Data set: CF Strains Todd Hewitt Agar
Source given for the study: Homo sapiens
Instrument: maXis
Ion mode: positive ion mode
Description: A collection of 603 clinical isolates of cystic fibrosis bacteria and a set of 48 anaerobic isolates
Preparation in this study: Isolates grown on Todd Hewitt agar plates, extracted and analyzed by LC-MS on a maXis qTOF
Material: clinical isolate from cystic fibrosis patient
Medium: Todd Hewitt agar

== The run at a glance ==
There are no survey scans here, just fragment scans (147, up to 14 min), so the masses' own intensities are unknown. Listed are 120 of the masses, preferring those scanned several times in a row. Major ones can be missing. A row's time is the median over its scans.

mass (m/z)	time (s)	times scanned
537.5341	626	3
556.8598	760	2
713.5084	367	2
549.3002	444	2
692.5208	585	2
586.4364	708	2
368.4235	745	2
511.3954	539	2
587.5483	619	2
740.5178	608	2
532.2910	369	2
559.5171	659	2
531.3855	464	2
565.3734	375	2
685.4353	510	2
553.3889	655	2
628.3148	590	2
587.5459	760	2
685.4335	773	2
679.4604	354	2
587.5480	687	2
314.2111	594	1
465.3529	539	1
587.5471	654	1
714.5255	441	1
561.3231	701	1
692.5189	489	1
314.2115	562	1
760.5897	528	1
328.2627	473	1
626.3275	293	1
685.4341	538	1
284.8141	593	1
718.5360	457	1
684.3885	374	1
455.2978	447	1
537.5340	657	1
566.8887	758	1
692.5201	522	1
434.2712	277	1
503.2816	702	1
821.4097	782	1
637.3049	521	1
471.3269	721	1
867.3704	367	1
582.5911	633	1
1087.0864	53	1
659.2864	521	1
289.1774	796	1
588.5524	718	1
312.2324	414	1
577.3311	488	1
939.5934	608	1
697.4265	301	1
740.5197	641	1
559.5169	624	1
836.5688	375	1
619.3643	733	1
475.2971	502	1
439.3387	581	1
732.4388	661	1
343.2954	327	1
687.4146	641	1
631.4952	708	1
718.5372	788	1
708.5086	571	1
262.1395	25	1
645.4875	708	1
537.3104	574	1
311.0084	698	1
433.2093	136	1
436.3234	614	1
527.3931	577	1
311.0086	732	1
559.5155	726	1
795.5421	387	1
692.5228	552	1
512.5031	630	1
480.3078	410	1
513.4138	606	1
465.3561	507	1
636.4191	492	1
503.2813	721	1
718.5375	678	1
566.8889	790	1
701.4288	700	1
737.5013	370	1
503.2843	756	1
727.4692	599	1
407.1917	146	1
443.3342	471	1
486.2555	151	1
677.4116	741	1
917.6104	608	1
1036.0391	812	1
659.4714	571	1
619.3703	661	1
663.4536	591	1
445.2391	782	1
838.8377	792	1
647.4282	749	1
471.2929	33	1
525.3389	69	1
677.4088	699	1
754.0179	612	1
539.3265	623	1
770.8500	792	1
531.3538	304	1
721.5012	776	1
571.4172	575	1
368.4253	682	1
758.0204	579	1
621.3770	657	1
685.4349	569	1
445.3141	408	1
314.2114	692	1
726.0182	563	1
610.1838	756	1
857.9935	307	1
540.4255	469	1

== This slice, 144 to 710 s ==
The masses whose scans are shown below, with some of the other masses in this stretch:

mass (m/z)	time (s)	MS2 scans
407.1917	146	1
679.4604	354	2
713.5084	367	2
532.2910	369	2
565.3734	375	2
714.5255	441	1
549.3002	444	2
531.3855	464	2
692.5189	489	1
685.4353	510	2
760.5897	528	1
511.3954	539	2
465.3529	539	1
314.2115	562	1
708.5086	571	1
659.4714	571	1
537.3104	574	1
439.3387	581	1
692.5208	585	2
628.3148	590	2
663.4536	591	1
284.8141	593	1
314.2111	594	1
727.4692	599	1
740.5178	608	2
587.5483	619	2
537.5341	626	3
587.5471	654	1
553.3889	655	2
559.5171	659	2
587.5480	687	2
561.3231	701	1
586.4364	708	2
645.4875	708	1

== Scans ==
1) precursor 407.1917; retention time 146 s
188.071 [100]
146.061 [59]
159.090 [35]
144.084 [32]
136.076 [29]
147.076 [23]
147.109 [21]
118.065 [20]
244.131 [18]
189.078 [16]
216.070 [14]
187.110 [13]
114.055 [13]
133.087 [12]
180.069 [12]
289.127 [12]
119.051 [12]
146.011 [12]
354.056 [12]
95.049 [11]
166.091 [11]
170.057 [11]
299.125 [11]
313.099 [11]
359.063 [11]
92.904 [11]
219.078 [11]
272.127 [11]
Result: Small ions: 136.076 C8H10NO+, 118.065 C8H8N+, 114.055 C5H8NO2+. No confident formula. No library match.

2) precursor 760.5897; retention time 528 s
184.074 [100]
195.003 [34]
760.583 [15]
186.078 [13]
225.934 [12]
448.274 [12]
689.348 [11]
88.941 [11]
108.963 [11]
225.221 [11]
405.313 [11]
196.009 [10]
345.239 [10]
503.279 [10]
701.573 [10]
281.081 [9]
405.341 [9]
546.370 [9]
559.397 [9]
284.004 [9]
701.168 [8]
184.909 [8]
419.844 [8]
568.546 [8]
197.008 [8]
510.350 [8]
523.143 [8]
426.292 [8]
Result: Probably PC 34:1, C42H82NO8P, as [M+H]+. A better scan would help confirm this. Confidence 0.82.
Fragment ions: m/z 195.003 C5H8O6P+; m/z 225.221 C15H29O+; m/z 345.239 C22H33O3+; m/z 510.350 C25H53NO7P+; m/z 568.546 C39H70NO+; m/z 760.583 C42H83NO8P+ precursor

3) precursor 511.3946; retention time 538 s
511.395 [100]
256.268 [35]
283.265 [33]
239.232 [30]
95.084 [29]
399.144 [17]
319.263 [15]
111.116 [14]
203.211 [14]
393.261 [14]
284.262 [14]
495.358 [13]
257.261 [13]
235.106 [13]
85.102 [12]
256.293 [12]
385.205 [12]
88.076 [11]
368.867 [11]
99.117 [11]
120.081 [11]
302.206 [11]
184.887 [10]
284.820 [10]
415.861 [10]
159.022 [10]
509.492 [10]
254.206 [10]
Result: Small ions: 120.081 C8H10N+, 111.116 C8H15+, 99.117 C7H15+, 88.076 C4H10NO+, 85.102 C6H13+. No confident formula. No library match.

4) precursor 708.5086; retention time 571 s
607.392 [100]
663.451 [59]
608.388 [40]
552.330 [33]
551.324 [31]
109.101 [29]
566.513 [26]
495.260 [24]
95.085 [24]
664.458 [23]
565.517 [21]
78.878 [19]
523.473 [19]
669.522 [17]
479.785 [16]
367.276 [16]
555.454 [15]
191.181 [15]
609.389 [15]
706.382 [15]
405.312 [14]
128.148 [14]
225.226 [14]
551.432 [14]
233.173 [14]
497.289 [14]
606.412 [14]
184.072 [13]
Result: Losses from the precursor: C2H7N to 663.451. Small ions: 109.101 C8H13+, 95.085 C7H11+. No confident formula. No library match.

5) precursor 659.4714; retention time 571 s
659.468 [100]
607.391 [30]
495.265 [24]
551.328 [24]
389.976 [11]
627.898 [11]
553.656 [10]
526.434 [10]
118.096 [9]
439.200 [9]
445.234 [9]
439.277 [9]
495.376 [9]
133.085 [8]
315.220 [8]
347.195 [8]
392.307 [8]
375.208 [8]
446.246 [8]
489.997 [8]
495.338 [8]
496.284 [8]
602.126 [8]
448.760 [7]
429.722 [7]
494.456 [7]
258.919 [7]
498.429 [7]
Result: Tentative composition C34H68NaO10+. This ion alone may not settle the call. Much of the strong signal is not assigned to this ion.

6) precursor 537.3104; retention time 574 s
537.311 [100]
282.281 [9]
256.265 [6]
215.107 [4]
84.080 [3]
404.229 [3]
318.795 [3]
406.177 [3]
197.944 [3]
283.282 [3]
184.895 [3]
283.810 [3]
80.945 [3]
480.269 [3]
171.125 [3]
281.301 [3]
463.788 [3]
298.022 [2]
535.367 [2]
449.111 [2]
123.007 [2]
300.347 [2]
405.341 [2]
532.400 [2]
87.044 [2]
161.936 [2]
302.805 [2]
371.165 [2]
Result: Small ions: 87.044 C4H7O2+, 84.080 C5H10N+. No confident formula. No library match.

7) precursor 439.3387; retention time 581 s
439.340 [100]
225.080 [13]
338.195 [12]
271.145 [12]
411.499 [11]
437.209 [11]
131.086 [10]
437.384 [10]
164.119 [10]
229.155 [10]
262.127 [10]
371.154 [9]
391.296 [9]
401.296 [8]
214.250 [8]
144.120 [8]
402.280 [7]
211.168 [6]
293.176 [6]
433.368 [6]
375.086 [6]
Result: Tentative composition C24H48NaO5+. This ion alone may not settle the call.

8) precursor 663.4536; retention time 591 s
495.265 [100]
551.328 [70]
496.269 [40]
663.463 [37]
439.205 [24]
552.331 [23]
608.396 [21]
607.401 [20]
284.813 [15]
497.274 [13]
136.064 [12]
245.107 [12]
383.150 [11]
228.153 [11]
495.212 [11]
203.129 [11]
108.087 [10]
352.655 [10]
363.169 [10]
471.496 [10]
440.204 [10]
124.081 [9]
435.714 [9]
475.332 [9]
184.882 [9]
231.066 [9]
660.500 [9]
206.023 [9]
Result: Likely formula C42H63O4P ([M+H]+, ion C42H64O4P+). Confidence 0.81.
Fragment ions: m/z 363.169 C20H28O4P+; m/z 439.205 C26H32O4P+; m/z 475.332 C29H48O3P+; m/z 495.265 C30H40O4P+; m/z 551.328 C34H48O4P+
Candidates for C42H63O4P [M+H]+, with the chance of each: Tris(2,4-di-tert-butylphenyl)phosphate, CC(C)(C)c1ccc(OP(=O)(Oc2ccc(C(C)(C)C)cc2C(C)(C)C)Oc2ccc(C(C)(C)C)cc2C(C)(C)C)c(C(C)(C)C)c1: 43%; tris(2,3-ditert-butylphenyl) phosphate, CC(C)(C)c1cccc(OP(=O)(Oc2cccc(C(C)(C)C)c2C(C)(C)C)Oc2cccc(C(C)(C)C)c2C(C)(C)C)c1C(C)(C)C: 7%; tris(2,5-ditert-butylphenyl) phosphate, CC(C)(C)c1ccc(C(C)(C)C)c(OP(=O)(Oc2cc(C(C)(C)C)ccc2C(C)(C)C)Oc2cc(C(C)(C)C)ccc2C(C)(C)C)c1: 5%; tris(2,6-ditert-butylphenyl) phosphate, CC(C)(C)c1cccc(C(C)(C)C)c1OP(=O)(Oc1c(C(C)(C)C)cccc1C(C)(C)C)Oc1c(C(C)(C)C)cccc1C(C)(C)C: 5%; CC(C)(C)c1cc(OP(=O)(Oc2ccc(C(C)(C)C)cc2C(C)(C)C)Oc2ccc(C(C)(C)C)cc2C(C)(C)C)cc(C(C)(C)C)c1: 3%; not listed: 37%

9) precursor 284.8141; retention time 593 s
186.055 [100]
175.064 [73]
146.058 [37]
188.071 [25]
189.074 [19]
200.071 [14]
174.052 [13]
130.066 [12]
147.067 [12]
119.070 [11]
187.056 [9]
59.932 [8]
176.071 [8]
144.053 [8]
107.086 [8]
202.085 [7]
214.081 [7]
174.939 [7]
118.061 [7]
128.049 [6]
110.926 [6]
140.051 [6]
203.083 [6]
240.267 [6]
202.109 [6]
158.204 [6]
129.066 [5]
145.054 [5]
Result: No confident formula. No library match.

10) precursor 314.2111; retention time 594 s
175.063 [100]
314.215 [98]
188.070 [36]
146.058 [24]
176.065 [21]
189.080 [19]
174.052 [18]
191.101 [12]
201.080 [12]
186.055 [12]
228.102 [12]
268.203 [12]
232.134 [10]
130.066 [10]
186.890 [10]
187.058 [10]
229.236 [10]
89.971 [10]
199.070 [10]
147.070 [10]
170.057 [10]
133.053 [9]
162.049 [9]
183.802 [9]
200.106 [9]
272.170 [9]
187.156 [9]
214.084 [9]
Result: Losses from the precursor: CH2O2 to 268.203. Formula candidates: C20H28NO2+, score 0.77. Top candidate: [M+H]+ of C20H27NO2. If C20H28NO2+: fragments: 268.203 C19H26N+, 232.134 C14H18NO2+, 228.102 C14H14NO2+, 214.084 C13H12NO2+, 200.106 C13H14NO+, 188.070 C11H10NO2+, 186.055 C11H8NO2+, 146.058 C9H8NO+, 130.066 C9H8N+. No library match.

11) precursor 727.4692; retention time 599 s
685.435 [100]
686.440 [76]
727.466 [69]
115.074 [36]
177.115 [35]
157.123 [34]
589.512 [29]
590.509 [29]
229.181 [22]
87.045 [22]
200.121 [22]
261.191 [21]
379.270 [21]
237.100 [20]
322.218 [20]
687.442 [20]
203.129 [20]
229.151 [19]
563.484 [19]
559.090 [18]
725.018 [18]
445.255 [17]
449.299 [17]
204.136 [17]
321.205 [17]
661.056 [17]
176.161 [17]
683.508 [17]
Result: Small ions: 157.123 C9H17O2+, 87.045 C4H7O2+. No confident formula. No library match.

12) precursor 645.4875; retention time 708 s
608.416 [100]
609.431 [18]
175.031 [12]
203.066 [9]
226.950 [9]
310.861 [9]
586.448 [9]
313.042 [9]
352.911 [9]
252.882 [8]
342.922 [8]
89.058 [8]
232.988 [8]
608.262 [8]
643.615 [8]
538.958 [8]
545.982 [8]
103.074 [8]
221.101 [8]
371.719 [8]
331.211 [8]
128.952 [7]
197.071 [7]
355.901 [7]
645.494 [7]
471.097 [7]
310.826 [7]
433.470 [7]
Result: Small ions: 89.058 C4H9O2+. No confident formula. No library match.

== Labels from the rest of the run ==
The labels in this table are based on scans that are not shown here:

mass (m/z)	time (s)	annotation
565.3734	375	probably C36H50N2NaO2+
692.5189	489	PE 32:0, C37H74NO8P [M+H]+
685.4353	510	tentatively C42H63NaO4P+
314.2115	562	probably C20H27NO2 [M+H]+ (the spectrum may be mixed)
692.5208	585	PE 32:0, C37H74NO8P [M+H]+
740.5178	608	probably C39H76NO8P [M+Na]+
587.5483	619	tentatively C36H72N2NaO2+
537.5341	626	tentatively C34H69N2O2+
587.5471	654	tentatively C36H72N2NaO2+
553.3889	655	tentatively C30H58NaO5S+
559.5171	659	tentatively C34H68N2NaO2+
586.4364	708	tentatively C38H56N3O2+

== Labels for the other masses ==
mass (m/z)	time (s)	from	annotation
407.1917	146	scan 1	unknown
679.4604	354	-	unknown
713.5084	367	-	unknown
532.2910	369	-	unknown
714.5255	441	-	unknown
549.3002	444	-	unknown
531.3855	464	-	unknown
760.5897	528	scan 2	likely PC 34:1, C42H82NO8P [M+H]+
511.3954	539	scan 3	unknown
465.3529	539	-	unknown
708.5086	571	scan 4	unknown
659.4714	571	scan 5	tentatively C34H68NaO10+ (the spectrum may be mixed)
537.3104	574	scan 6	unknown
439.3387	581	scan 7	tentatively C24H48NaO5+
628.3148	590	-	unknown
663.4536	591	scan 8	probably C42H63O4P [M+H]+
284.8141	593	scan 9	unknown
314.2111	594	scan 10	unknown
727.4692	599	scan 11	unknown
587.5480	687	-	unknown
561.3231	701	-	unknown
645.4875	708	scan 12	unknown